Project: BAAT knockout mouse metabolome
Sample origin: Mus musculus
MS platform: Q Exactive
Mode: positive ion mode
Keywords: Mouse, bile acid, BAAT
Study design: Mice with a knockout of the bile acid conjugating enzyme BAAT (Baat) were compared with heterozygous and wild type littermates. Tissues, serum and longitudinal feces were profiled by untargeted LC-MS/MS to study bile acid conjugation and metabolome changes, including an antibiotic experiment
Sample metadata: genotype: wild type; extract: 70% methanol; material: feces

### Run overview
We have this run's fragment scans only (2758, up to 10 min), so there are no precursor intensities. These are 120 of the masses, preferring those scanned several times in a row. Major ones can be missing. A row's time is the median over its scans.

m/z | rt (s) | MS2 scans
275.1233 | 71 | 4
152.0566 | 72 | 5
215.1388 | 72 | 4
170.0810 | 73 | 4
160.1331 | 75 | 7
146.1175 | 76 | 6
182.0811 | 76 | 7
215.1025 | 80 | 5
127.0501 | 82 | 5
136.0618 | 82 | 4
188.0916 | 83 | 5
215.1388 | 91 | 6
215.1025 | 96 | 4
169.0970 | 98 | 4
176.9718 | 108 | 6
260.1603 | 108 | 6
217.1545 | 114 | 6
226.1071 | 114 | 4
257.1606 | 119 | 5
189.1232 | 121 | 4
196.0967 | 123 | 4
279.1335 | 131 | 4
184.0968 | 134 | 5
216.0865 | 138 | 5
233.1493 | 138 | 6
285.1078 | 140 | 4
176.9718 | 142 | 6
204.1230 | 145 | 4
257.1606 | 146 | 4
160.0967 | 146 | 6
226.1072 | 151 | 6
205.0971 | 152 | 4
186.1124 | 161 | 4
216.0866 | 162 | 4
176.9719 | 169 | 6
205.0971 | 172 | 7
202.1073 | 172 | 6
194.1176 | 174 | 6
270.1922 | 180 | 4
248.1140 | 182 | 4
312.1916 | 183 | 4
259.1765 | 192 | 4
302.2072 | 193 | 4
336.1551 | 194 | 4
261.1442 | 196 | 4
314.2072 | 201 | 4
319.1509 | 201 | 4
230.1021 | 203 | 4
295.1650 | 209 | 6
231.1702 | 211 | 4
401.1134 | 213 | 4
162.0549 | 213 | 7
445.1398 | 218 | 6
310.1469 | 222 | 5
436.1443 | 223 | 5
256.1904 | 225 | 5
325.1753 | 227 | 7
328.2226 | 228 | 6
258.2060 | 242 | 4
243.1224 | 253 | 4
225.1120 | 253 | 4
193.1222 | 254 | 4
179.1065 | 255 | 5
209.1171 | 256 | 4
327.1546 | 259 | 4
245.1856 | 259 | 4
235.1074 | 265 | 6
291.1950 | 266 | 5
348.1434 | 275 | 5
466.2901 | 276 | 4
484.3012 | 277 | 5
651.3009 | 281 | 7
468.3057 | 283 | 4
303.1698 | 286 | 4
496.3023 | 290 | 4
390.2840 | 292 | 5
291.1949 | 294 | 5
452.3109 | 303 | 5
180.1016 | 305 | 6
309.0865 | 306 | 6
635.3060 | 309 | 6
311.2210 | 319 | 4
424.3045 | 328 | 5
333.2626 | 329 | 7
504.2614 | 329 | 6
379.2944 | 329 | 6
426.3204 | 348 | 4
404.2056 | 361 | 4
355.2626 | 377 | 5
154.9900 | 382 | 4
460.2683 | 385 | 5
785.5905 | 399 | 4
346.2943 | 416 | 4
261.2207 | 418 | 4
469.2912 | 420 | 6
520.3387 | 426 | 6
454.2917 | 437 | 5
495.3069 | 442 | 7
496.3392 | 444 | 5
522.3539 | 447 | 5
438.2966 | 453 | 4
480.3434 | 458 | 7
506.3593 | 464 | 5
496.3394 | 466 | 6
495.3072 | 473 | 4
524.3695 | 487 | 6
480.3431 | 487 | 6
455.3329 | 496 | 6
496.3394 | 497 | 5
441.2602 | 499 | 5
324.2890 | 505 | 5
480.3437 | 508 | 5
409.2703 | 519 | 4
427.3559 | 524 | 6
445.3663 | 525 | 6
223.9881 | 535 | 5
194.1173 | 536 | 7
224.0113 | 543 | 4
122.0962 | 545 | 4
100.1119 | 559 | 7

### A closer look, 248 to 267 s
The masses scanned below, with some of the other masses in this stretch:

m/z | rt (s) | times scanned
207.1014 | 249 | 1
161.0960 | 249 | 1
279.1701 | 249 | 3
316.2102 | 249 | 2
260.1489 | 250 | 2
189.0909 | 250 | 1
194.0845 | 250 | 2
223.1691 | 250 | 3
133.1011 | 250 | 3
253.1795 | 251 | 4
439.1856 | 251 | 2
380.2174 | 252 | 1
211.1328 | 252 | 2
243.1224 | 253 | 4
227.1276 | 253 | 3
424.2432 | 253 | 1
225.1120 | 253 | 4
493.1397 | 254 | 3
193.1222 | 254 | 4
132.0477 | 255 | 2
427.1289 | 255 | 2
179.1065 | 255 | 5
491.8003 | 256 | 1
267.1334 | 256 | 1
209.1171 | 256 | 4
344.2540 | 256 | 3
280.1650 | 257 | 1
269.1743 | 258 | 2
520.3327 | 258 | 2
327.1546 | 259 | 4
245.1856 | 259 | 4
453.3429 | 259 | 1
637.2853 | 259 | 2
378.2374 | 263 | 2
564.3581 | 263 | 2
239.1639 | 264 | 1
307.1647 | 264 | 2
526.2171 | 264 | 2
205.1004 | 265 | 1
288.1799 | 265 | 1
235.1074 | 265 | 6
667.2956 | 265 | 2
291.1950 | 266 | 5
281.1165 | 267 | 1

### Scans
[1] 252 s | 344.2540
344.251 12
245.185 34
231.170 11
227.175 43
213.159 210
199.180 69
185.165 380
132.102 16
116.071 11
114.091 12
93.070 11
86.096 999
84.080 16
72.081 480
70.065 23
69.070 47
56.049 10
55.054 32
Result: C17H34N3O4+; most likely C17H33N3O4 as [M+H]+. No structure assigned. (p = 0.99).
Ranked candidates for C17H33N3O4 [M+H]+: Val-Ile-Ile, CCC(C)C(NC(=O)C(NC(=O)C(N)C(C)C)C(C)CC)C(=O)O, p=6%; Val-Ile-Leu, CCC(C)C(NC(=O)C(N)C(C)C)C(=O)NC(CC(C)C)C(=O)O, p=4%; Val-Leu-Ile, CCC(C)C(NC(=O)C(CC(C)C)NC(=O)C(N)C(C)C)C(=O)O, p=3%; something else, p=87%
Annotated peaks: m/z 69.070 C5H9+; m/z 72.081 C4H10N+; m/z 86.096 C5H12N+; m/z 185.165 C10H21N2O+; m/z 199.180 C11H23N2O+; m/z 213.159 C11H21N2O2+; m/z 227.175 C12H23N2O2+; m/z 344.251 C17H34N3O4+ (precursor)

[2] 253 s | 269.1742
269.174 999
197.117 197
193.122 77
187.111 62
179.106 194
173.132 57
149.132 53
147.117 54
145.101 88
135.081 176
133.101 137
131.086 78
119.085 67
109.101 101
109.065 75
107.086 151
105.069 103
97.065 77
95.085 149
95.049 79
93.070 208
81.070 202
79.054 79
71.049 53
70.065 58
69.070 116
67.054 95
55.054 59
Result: Fragments with one fitting formula: 149.132 C11H17+, 147.117 C11H15+, 135.081 C9H11O+, 133.101 C10H13+, 119.085 C9H11+, 109.101 C8H13+, 109.065 C7H9O+, 107.086 C8H11+, 105.069 C8H9+, 97.065 C6H9O+, 95.085 C7H11+, 95.049 C6H7O+, 93.070 C7H9+, 81.070 C6H9+, 79.054 C6H7+, 71.049 C4H7O+, 70.065 C4H8N+, 69.070 C5H9+, 67.054 C5H7+, 55.054 C4H7+. Commonly read as 70.065 (proline immonium), though other structures fit.

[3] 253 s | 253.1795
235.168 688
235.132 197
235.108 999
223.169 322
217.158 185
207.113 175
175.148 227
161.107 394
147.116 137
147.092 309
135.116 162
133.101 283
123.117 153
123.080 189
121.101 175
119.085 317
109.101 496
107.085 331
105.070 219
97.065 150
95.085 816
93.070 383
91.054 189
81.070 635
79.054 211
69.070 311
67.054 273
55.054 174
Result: Ion formula C15H25O3+; adduct and structure open. (p = 1.00).
Annotated peaks: m/z 55.054 C4H7+; m/z 67.054 C5H7+; m/z 69.070 C5H9+; m/z 79.054 C6H7+; m/z 81.070 C6H9+; m/z 91.054 C7H7+; m/z 93.070 C7H9+; m/z 95.085 C7H11+; m/z 97.065 C6H9O+; m/z 105.070 C8H9+; m/z 107.085 C8H11+; m/z 109.101 C8H13+; m/z 119.085 C9H11+; m/z 121.101 C9H13+; m/z 123.080 C8H11O+; m/z 123.117 C9H15+; m/z 133.101 C10H13+; m/z 135.116 C10H15+; m/z 147.116 C11H15+; m/z 175.148 C13H19+ loss of C2H6O3; m/z 217.158 C15H21O+ loss of 2 H2O; m/z 223.169 C14H23O2+ loss of CH2O; m/z 235.168 C15H23O2+ loss of H2O

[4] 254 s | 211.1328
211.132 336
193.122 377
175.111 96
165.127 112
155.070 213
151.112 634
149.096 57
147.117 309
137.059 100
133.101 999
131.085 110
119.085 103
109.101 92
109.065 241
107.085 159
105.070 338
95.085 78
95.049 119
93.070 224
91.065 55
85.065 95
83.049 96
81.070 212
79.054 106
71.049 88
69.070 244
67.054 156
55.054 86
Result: [M+H]+ of Jasmonic acid (C12H18O3); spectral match. CCC=CCC1C(=O)CCC1CC(=O)O.
Annotated peaks: m/z 55.054 C4H7+ from *C=CCC; m/z 67.054 C5H7+; m/z 69.070 C5H9+ from *CC=CCC; m/z 71.049 C4H7O+; m/z 79.054 C6H7+; m/z 81.070 C6H9+; m/z 83.049 C5H7O+; m/z 85.065 C5H9O+; m/z 93.070 C7H9+; m/z 95.049 C6H7O+; m/z 95.085 C7H11+; m/z 105.070 C8H9+; m/z 107.085 C8H11+; m/z 109.065 C7H9O+; m/z 109.101 C8H13+; m/z 119.085 C9H11+ loss of C3H8O3; m/z 131.085 C10H11+; m/z 133.101 C10H13+ loss of C2H6O3; m/z 137.059 C8H9O2+ loss of C4H10O; m/z 147.117 C11H15+ loss of CH2O2 + H2O; m/z 149.096 C10H13O+ loss of C2H6O2; m/z 151.112 C10H15O+ from *C1CCC(=O)C1CC=CCC; m/z 155.070 C8H11O3+ from *CC1C(=O)CCC1CC(=O)O; m/z 165.127 C11H17O+ loss of CH2O2; m/z 175.111 C12H15O+ loss of 2 H2O; m/z 193.122 C12H17O2+ loss of H2O; m/z 211.132 C12H19O3+ (precursor)

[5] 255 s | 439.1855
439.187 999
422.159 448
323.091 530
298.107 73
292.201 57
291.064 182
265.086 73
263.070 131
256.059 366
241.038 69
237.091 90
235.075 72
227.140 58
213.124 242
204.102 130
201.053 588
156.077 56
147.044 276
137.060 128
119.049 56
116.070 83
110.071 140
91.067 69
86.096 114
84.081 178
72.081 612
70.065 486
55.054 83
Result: C24H27N2O6+; most likely C24H26N2O6 as [M+H]+. No structure assigned. A better scan would help confirm this. (p = 0.79).
Annotated peaks: m/z 55.054 C4H7+; m/z 70.065 C4H8N+; m/z 72.081 C4H10N+; m/z 84.081 C5H10N+; m/z 86.096 C5H12N+; m/z 116.070 C5H10NO2+; m/z 119.049 C8H7O+; m/z 137.060 C8H9O2+; m/z 147.044 C9H7O2+; m/z 201.053 C12H9O3+; m/z 204.102 C12H14NO2+; m/z 213.124 C10H17N2O3+; m/z 227.140 C11H19N2O3+; m/z 235.075 C16H11O2+; m/z 237.091 C16H13O2+; m/z 256.059 C14H10NO4+; m/z 263.070 C17H11O3+; m/z 265.086 C17H13O3+; m/z 291.064 C18H11O4+; m/z 298.107 C17H16NO4+; m/z 323.091 C19H15O5+; m/z 422.159 C24H24NO6+ loss of NH3; m/z 439.187 C24H27N2O6+ (precursor)

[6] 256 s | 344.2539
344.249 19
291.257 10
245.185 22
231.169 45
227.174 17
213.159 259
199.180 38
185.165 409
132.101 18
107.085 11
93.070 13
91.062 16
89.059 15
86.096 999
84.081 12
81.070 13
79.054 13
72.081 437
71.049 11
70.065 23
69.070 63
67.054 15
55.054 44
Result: C17H34N3O4+; most likely C17H33N3O4 as [M+H]+. No structure assigned. (p = 0.99).
Ranked candidates for C17H33N3O4 [M+H]+: Val-Ile-Ile, CCC(C)C(NC(=O)C(NC(=O)C(N)C(C)C)C(C)CC)C(=O)O, p=6%; Val-Ile-Leu, CCC(C)C(NC(=O)C(N)C(C)C)C(=O)NC(CC(C)C)C(=O)O, p=4%; Val-Leu-Ile, CCC(C)C(NC(=O)C(CC(C)C)NC(=O)C(N)C(C)C)C(=O)O, p=3%; something else, p=87%
Annotated peaks: m/z 55.054 C4H7+; m/z 69.070 C5H9+; m/z 72.081 C4H10N+; m/z 86.096 C5H12N+; m/z 185.165 C10H21N2O+; m/z 213.159 C11H21N2O2+; m/z 231.169 C11H23N2O3+

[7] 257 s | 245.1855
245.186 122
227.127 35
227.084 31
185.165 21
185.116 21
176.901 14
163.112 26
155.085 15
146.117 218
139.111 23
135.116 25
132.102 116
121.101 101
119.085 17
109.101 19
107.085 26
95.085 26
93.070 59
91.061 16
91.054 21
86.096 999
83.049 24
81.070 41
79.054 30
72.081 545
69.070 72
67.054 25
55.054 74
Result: C12H25N2O3+; most likely C12H24N2O3 as [M+H]+. No structure assigned. (p = 0.96). Class: Carboxylic acids and derivatives.
Annotated peaks: m/z 55.054 C4H7+; m/z 69.070 C5H9+; m/z 72.081 C4H10N+; m/z 81.070 C6H9+; m/z 86.096 C5H12N+; m/z 93.070 C7H9+; m/z 121.101 C9H13+; m/z 132.102 C6H14NO2+; m/z 146.117 C7H16NO2+ loss of C5H9NO; m/z 245.186 C12H25N2O3+ (precursor)

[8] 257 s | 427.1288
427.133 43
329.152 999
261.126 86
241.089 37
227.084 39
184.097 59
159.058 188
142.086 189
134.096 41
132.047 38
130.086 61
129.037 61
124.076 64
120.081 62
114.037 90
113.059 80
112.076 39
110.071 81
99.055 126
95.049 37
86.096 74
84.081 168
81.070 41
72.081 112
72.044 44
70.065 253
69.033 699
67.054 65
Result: [M+H]+ of C15H27N2O8PS; a weak lead is CC=CC(=O)SCCNC(=O)CCNC(=O)C(O)C(C)(C)COP(=O)(O)O or something close to it. (p = 0.51). Class: Carboxylic acids and derivatives.
Ranked candidates for C15H27N2O8PS [M+H]+: CC=CC(=O)SCCNC(=O)CCNC(=O)C(O)C(C)(C)COP(=O)(O)O, p=36%; C=C(C)C(=O)SCCNC(=O)CCNC(=O)C(O)C(C)(C)COP(=O)(O)O (in silico), p=4%; CC(C)(COP(=O)(O)O)C(O)C(=O)NCCC(=O)NCCSC(=O)C1CC1 (in silico), p=3%; something else, p=57%
Annotated peaks: m/z 67.054 C5H7+; m/z 69.033 C4H5O+; m/z 70.065 C4H8N+; m/z 72.044 C3H6NO+; m/z 72.081 C4H10N+; m/z 81.070 C6H9+; m/z 84.081 C5H10N+; m/z 86.096 C5H12N+; m/z 99.055 C4H7N2O+; m/z 113.059 C6H9O2+; m/z 114.037 C5H8NS+; m/z 120.081 C8H10N+; m/z 124.076 C7H10NO+; m/z 129.037 C6H9OS+; m/z 130.086 C6H12NO2+; m/z 134.096 C9H12N+; m/z 142.086 C7H12NO2+; m/z 159.058 C6H11N2OS+; m/z 184.097 C9H14NO3+; m/z 261.126 C11H21N2O3S+; m/z 329.152 C15H25N2O4S+ loss of H3PO4; m/z 427.133 C15H28N2O8PS+ (precursor)

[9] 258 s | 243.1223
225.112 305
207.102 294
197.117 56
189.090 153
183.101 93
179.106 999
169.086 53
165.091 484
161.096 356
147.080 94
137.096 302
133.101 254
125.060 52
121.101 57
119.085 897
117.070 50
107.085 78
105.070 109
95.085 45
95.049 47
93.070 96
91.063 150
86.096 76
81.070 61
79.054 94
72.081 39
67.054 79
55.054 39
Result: C12H19O5+; most likely C12H18O5 as [M+H]+. No structure assigned. (p = 0.89).
Annotated peaks: m/z 67.054 C5H7+; m/z 79.054 C6H7+; m/z 81.070 C6H9+; m/z 93.070 C7H9+; m/z 95.049 C6H7O+; m/z 95.085 C7H11+; m/z 105.070 C8H9+; m/z 107.085 C8H11+; m/z 117.070 C9H9+; m/z 119.085 C9H11+; m/z 121.101 C9H13+; m/z 125.060 C7H9O2+; m/z 133.101 C10H13+; m/z 137.096 C9H13O+; m/z 147.080 C10H11O+; m/z 161.096 C11H13O+; m/z 165.091 C10H13O2+ loss of C2H6O3; m/z 169.086 C9H13O3+ loss of C3H6O2; m/z 179.106 C11H15O2+ loss of CH2O2 + H2O; m/z 183.101 C10H15O3+ loss of C2H4O2; m/z 189.090 C12H13O2+ loss of 3 H2O; m/z 197.117 C11H17O3+ loss of CH2O2; m/z 207.102 C12H15O3+ loss of 2 H2O; m/z 225.112 C12H17O4+ loss of H2O

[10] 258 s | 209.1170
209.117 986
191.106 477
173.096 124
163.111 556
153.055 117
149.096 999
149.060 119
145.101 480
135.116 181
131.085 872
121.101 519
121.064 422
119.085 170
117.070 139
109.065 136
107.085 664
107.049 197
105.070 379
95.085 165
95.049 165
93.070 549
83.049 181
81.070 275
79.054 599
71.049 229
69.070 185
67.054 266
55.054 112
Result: Ion formula C12H17O3+; adduct and structure open. (p = 1.00).
Annotated peaks: m/z 55.054 C4H7+; m/z 67.054 C5H7+; m/z 69.070 C5H9+; m/z 71.049 C4H7O+; m/z 79.054 C6H7+; m/z 81.070 C6H9+; m/z 83.049 C5H7O+; m/z 93.070 C7H9+; m/z 95.049 C6H7O+; m/z 95.085 C7H11+; m/z 105.070 C8H9+; m/z 107.049 C7H7O+; m/z 107.085 C8H11+; m/z 109.065 C7H9O+; m/z 117.070 C9H9+ loss of C3H8O3; m/z 119.085 C9H11+ loss of C3H6O3; m/z 121.064 C8H9O+ loss of C4H8O2; m/z 121.101 C9H13+ loss of C3H4O3; m/z 131.085 C10H11+ loss of C2H6O3; m/z 135.116 C10H15+ loss of C2H2O3; m/z 145.101 C11H13+ loss of CH2O2 + H2O; m/z 149.060 C9H9O2+ loss of C3H8O; m/z 149.096 C10H13O+ loss of C2H4O2; m/z 153.055 C8H9O3+ loss of C4H8; m/z 163.111 C11H15O+ loss of CH2O2; m/z 173.096 C12H13O+ loss of 2 H2O; m/z 191.106 C12H15O2+ loss of H2O; m/z 209.117 C12H17O3+ (precursor)

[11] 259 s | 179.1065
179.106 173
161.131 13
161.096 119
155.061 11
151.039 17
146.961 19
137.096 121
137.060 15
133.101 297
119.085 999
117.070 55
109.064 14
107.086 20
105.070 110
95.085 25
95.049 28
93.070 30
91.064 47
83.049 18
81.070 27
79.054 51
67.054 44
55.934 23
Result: Ion formula C11H15O2+; adduct and structure open. (p = 1.00).
Annotated peaks: m/z 67.054 C5H7+; m/z 79.054 C6H7+; m/z 105.070 C8H9+ loss of C3H6O2; m/z 117.070 C9H9+ loss of C2H6O2; m/z 119.085 C9H11+ loss of C2H4O2; m/z 133.101 C10H13+ loss of CH2O2; m/z 137.096 C9H13O+ loss of C2H2O; m/z 161.096 C11H13O+ loss of H2O; m/z 179.106 C11H15O2+ (precursor)

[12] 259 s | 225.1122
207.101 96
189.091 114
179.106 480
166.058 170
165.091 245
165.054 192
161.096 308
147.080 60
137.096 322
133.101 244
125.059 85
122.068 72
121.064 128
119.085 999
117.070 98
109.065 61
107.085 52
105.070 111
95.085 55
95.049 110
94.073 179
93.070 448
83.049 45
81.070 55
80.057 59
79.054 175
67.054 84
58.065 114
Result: Elutes with scan 9, and together they fit one molecule, C12H18O5, as [M+H]+ there and [M+H-H2O]+ here. So this ion is probably C12H17O4+.
Annotated peaks: m/z 67.054 C5H7+; m/z 79.054 C6H7+; m/z 81.070 C6H9+; m/z 83.049 C5H7O+; m/z 93.070 C7H9+; m/z 95.049 C6H7O+; m/z 95.085 C7H11+; m/z 105.070 C8H9+; m/z 107.085 C8H11+; m/z 109.065 C7H9O+; m/z 117.070 C9H9+; m/z 119.085 C9H11+; m/z 121.064 C8H9O+; m/z 125.059 C7H9O2+; m/z 133.101 C10H13+ loss of C2H4O4; m/z 137.096 C9H13O+ loss of C3H4O3; m/z 147.080 C10H11O+ loss of C2H6O3; m/z 161.096 C11H13O+ loss of CH2O2 + H2O; m/z 165.054 C9H9O3+ loss of C3H8O; m/z 165.091 C10H13O2+ loss of C2H4O2; m/z 179.106 C11H15O2+ loss of CH2O2; m/z 189.091 C12H13O2+ loss of 2 H2O; m/z 207.101 C12H15O3+ loss of H2O

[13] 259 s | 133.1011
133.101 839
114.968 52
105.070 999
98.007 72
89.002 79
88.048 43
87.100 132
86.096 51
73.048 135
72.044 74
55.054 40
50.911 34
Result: Ion formula C10H13+; adduct and structure open. May be an in-source fragment. (p = 1.00).
Annotated peaks: m/z 55.054 C4H7+ loss of C6H6; m/z 105.070 C8H9+ loss of C2H4; m/z 133.101 C10H13+ (precursor)

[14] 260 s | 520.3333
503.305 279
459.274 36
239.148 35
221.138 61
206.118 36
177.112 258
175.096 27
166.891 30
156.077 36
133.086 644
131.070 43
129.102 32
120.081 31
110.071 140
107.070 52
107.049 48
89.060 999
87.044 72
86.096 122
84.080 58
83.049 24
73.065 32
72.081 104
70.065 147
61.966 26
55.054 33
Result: Ion formula C22H50NO12+; adduct and structure open. (p = 0.98).
Annotated peaks: m/z 87.044 C4H7O2+; m/z 89.060 C4H9O2+; m/z 107.049 C7H7O+; m/z 107.070 C4H11O3+; m/z 131.070 C6H11O3+; m/z 133.086 C6H13O3+; m/z 177.112 C8H17O4+; m/z 221.138 C10H21O5+; m/z 503.305 C22H47O12+ loss of NH3

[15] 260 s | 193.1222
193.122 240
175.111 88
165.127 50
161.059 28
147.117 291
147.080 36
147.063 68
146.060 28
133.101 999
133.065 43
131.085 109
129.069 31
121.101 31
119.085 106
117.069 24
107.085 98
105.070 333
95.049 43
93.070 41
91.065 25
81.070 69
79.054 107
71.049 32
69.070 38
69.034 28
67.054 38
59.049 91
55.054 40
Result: Appears at about the same time as scan 4, and the two masses fit one molecule, C12H18O3, as [M+H]+ there and [M+H-H2O]+ here. The ion is then C12H17O2+.
Annotated peaks: m/z 55.054 C4H7+; m/z 59.049 C3H7O+; m/z 79.054 C6H7+; m/z 81.070 C6H9+; m/z 93.070 C7H9+; m/z 95.049 C6H7O+ loss of C6H10O; m/z 105.070 C8H9+ loss of C4H8O2; m/z 107.085 C8H11+ loss of C4H6O2; m/z 119.085 C9H11+ loss of C3H6O2; m/z 131.085 C10H11+ loss of C2H6O2; m/z 133.065 C9H9O+ loss of C3H8O; m/z 133.101 C10H13+ loss of C2H4O2; m/z 147.117 C11H15+ loss of CH2O2; m/z 165.127 C11H17O+ loss of CO; m/z 175.111 C12H15O+ loss of H2O; m/z 193.122 C12H17O2+ (precursor)

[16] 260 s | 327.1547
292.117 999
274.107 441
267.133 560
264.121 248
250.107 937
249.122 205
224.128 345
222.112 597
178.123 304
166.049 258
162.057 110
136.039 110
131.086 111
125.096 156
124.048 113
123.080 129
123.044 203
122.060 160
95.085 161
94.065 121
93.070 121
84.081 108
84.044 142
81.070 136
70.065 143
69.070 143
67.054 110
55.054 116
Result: C15H23N2O6+; most likely C15H22N2O6 as [M+H]+. No structure assigned. (p = 0.83).
Annotated peaks: m/z 55.054 C4H7+; m/z 67.054 C5H7+; m/z 69.070 C5H9+; m/z 70.065 C4H8N+; m/z 81.070 C6H9+; m/z 84.044 C4H6NO+; m/z 84.081 C5H10N+; m/z 93.070 C7H9+; m/z 94.065 C6H8N+; m/z 95.085 C7H11+; m/z 122.060 C7H8NO+; m/z 123.044 C7H7O2+; m/z 123.080 C8H11O+; m/z 125.096 C8H13O+; m/z 131.086 C10H11+; m/z 136.039 C7H6NO2+; m/z 166.049 C8H8NO3+; m/z 178.123 C11H16NO+; m/z 222.112 C12H16NO3+; m/z 224.128 C12H18NO3+; m/z 249.122 C13H17N2O3+ loss of C2H6O3; m/z 250.107 C13H16NO4+ loss of C2H7NO2; m/z 267.133 C13H19N2O4+ loss of C2H4O2; m/z 274.107 C15H16NO4+ loss of 2 H2O + NH3; m/z 292.117 C15H18NO5+ loss of H2O + NH3

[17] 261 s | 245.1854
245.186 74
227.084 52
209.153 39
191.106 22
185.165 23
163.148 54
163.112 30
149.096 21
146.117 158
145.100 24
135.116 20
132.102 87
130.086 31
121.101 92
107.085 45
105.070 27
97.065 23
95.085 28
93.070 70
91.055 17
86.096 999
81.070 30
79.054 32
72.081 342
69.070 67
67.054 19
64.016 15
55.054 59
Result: Formula C12H24N2O3, ion [M+H]+. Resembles H-Leu-Ile-OH (O=C(O)C(NC(=O)C(N)CC(C)C)C(C)CC) but not peak for peak; possibly an isomer.
Annotated peaks: m/z 55.054 C4H7+; m/z 69.070 C5H9+; m/z 72.081 C4H10N+; m/z 86.096 C5H12N+; m/z 132.102 C6H14NO2+; m/z 146.117 C7H16NO2+ loss of C5H9NO; m/z 185.165 C10H21N2O+ loss of C2H4O2; m/z 245.186 C12H25N2O3+ (precursor)

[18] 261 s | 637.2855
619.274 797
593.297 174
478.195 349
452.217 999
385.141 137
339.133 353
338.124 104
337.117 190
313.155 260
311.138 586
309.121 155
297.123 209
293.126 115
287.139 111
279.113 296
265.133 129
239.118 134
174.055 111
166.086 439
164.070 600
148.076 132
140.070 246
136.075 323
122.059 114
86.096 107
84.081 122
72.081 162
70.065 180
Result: C33H41N4O9+; most likely C33H40N4O9 as [M+H]+. No structure assigned. (p = 0.93).
Ranked candidates for C33H40N4O9 [M+H]+: CC1=C(CCC(=O)O)C(=Cc2[nH]c(CC3NC(=O)C(C(O)CO)=C3C)c(C)c2CCC(=O)O)N=C1C=C1NC(=O)C(C)=C1CCO (in silico), p=6%; Cc1c(C=O)[nH]c(Cc2[nH]c3c(c2C)C(=O)C(C(=O)O)C3c2[nH]c(CC3NC(=O)C(CO)C3C)c(C)c2CCC(=O)O)c1CCO (in silico), p=5%; something else, p=89%
Annotated peaks: m/z 70.065 C4H8N+; m/z 72.081 C4H10N+; m/z 84.081 C5H10N+; m/z 86.096 C5H12N+; m/z 122.059 C7H8NO+; m/z 136.075 C8H10NO+; m/z 140.070 C7H10NO2+; m/z 148.076 C9H10NO+; m/z 164.070 C9H10NO2+; m/z 166.086 C9H12NO2+; m/z 174.055 C10H8NO2+; m/z 239.118 C15H15N2O+; m/z 265.133 C17H17N2O+; m/z 279.113 C17H15N2O2+; m/z 287.139 C16H19N2O3+; m/z 293.126 C15H19NO5+•; m/z 297.123 C17H17N2O3+; m/z 309.121 C15H19NO6+•; m/z 311.138 C18H19N2O3+; m/z 313.155 C18H21N2O3+; m/z 337.117 C19H17N2O4+; m/z 338.124 C16H20NO7+; m/z 339.133 C19H19N2O4+; m/z 385.141 C23H19N3O3+•; m/z 452.217 C25H30N3O5+; m/z 478.195 C26H28N3O6+; m/z 593.297 C32H41N4O7+ loss of CO2; m/z 619.274 C33H39N4O8+ loss of H2O

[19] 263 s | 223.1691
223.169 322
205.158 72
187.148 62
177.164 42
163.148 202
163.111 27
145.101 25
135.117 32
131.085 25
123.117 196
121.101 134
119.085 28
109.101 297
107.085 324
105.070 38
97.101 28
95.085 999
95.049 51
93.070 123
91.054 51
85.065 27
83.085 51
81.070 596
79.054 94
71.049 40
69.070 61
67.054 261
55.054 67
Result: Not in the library, but it fragments like b-Caryophyllene oxide (C=C1CCC2OC2(C)CCC2C1CC2(C)C) offset by +1.9793 = +O -CH2. Likely C14H22O2, observed as [M+H]+. The link is tentative.
Annotated peaks: m/z 55.054 C4H7+; m/z 67.054 C5H7+; m/z 69.070 C5H9+; m/z 71.049 C4H7O+; m/z 79.054 C6H7+; m/z 81.070 C6H9+; m/z 83.085 C6H11+; m/z 85.065 C5H9O+; m/z 91.054 C7H7+; m/z 93.070 C7H9+; m/z 95.049 C6H7O+; m/z 95.085 C7H11+; m/z 97.101 C7H13+; m/z 105.070 C8H9+; m/z 107.085 C8H11+; m/z 109.101 C8H13+; m/z 119.085 C9H11+; m/z 121.101 C9H13+; m/z 123.117 C9H15+; m/z 135.117 C10H15+ loss of C4H8O2; m/z 145.101 C11H13+; m/z 163.111 C11H15O+ loss of C3H8O; m/z 163.148 C12H19+ loss of C2H4O2; m/z 177.164 C13H21+ loss of CH2O2; m/z 205.158 C14H21O+ loss of H2O; m/z 223.169 C14H23O2+ (precursor)

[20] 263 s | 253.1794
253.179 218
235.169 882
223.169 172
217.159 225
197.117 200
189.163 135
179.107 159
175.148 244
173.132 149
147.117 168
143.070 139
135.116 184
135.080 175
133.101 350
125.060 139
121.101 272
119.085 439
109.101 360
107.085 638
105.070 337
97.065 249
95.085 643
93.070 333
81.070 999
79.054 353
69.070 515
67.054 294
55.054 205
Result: C15H25O3+; most likely C15H24O3 as [M+H]+. No structure assigned. (p = 0.84).
Annotated peaks: m/z 55.054 C4H7+; m/z 67.054 C5H7+; m/z 69.070 C5H9+; m/z 79.054 C6H7+; m/z 81.070 C6H9+; m/z 93.070 C7H9+; m/z 95.085 C7H11+; m/z 97.065 C6H9O+; m/z 105.070 C8H9+; m/z 107.085 C8H11+; m/z 109.101 C8H13+; m/z 119.085 C9H11+; m/z 121.101 C9H13+; m/z 125.060 C7H9O2+; m/z 133.101 C10H13+; m/z 135.080 C9H11O+; m/z 135.116 C10H15+; m/z 143.070 C7H11O3+; m/z 147.117 C11H15+; m/z 173.132 C13H17+; m/z 175.148 C13H19+ loss of C2H6O3; m/z 179.107 C11H15O2+ loss of C4H10O; m/z 189.163 C14H21+ loss of CH2O2 + H2O; m/z 197.117 C11H17O3+ loss of C4H8; m/z 217.159 C15H21O+ loss of 2 H2O; m/z 223.169 C14H23O2+ loss of CH2O; m/z 235.169 C15H23O2+ loss of H2O; m/z 253.179 C15H25O3+ (precursor)

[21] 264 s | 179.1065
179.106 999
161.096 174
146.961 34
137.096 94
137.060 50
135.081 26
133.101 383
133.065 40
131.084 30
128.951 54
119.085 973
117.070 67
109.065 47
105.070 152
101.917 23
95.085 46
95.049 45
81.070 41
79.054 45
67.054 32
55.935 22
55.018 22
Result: Level 3: related to the [M+H-H2O]+ ion of 3-hydroxy-4,6-nonadienoic acid, CCC=CC=CC(O)CC(=O)O, with +C2H2 (+26.0157 Da). Ion formula C11H15O2+. Most simply C2H2 more (two carbons and a double bond), position undetermined. The formula is firmer than the structure.
Annotated peaks: m/z 55.018 C3H3O+; m/z 67.054 C5H7+; m/z 79.054 C6H7+; m/z 81.070 C6H9+ loss of C5H6O2; m/z 95.049 C6H7O+ loss of C5H8O; m/z 105.070 C8H9+ loss of C3H6O2; m/z 109.065 C7H9O+ loss of C4H6O; m/z 117.070 C9H9+ loss of C2H6O2; m/z 119.085 C9H11+ loss of C2H4O2; m/z 131.084 C10H11+ loss of CH4O2; m/z 133.065 C9H9O+ loss of C2H6O; m/z 133.101 C10H13+ loss of CH2O2; m/z 135.081 C9H11O+ loss of C2H4O; m/z 137.060 C8H9O2+ loss of C3H6; m/z 137.096 C9H13O+ loss of C2H2O; m/z 161.096 C11H13O+ loss of H2O; m/z 179.106 C11H15O2+ (precursor)

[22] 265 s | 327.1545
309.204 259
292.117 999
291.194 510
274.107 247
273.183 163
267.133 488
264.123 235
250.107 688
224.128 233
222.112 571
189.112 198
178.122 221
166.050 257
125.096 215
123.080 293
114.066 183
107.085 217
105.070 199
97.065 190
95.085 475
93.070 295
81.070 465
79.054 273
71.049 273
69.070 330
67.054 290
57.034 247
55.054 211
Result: Ion formula C15H23N2O6+; adduct and structure open. Another ion of the same compound would help confirm this. (p = 0.91).
Annotated peaks: m/z 55.054 C4H7+; m/z 57.034 C3H5O+; m/z 67.054 C5H7+; m/z 69.070 C5H9+; m/z 71.049 C4H7O+; m/z 79.054 C6H7+; m/z 81.070 C6H9+; m/z 93.070 C7H9+; m/z 95.085 C7H11+; m/z 97.065 C6H9O+; m/z 105.070 C8H9+; m/z 107.085 C8H11+; m/z 123.080 C8H11O+; m/z 125.096 C8H13O+; m/z 166.050 C8H8NO3+; m/z 178.122 C11H16NO+; m/z 189.112 C9H17O4+; m/z 222.112 C12H16NO3+; m/z 224.128 C12H18NO3+; m/z 250.107 C13H16NO4+ loss of C2H7NO2; m/z 264.123 C14H18NO4+ loss of CH5NO2; m/z 267.133 C13H19N2O4+ loss of C2H4O2; m/z 274.107 C15H16NO4+ loss of 2 H2O + NH3; m/z 292.117 C15H18NO5+ loss of H2O + NH3

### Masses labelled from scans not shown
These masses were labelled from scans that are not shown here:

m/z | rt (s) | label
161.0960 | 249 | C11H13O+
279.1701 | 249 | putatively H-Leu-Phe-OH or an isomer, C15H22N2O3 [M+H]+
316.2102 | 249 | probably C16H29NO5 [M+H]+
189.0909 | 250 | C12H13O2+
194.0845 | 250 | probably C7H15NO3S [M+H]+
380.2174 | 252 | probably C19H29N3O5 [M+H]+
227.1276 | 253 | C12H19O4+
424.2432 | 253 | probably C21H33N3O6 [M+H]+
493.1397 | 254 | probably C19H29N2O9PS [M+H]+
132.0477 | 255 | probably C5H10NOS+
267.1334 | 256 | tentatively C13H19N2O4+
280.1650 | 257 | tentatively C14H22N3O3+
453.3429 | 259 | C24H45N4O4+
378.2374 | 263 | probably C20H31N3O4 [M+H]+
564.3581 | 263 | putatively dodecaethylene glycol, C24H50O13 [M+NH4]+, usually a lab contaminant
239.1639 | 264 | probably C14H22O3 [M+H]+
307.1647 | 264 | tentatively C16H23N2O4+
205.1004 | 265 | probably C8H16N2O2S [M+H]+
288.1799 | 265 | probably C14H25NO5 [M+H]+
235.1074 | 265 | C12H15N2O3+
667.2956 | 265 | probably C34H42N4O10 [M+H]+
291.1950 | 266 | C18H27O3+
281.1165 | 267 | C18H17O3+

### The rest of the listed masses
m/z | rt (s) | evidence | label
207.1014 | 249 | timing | probably [M+H-2H2O]+ of the molecule that gives 243.1224 (C12H18O5)
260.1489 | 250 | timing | probably [M+NH4]+ of the molecule that gives 243.1224 (C12H18O5)
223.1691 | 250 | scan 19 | probably C14H22O2 [M+H]+
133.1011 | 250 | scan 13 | C10H13+
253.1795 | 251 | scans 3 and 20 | probably C15H24O3 [M+H]+
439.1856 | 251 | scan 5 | probably C24H26N2O6 [M+H]+
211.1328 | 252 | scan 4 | putatively Jasmonic acid, C12H18O3 [M+H]+
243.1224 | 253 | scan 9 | probably C12H18O5 [M+H]+
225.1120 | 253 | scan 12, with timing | probably [M+H-H2O]+ of the molecule that gives 243.1224 (C12H18O5)
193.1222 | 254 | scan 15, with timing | probably [M+H-H2O]+ of the molecule that gives 211.1328 (putatively Jasmonic acid)
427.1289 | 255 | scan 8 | tentatively CC=CC(=O)SCCNC(=O)CCNC(=O)C(O)C(C)(C)COP(=O)(O)O or an isomer, C15H27N2O8PS [M+H]+
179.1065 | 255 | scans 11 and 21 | C11H15O2+
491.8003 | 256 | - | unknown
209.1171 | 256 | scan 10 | C12H17O3+
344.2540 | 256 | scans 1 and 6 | probably C17H33N3O4 [M+H]+
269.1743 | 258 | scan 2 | unknown
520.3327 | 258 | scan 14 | C22H50NO12+
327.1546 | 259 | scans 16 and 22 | probably C15H22N2O6 [M+H]+
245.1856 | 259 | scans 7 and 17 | tentatively H-Leu-Ile-OH or an isomer, C12H24N2O3 [M+H]+
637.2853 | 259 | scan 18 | probably C33H40N4O9 [M+H]+
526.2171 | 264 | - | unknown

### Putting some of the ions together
- At 252 s, 2 masses probably come from one molecule, putatively Jasmonic acid (C12H18O3): 211.1328 [M+H]+ and 193.1222 [M+H-H2O]+.
- At 253 s, 4 masses probably come from one molecule, C12H18O5: 243.1224 [M+H]+, 260.1489 [M+NH4]+, 225.1120 [M+H-H2O]+ and 207.1014 [M+H-2H2O]+.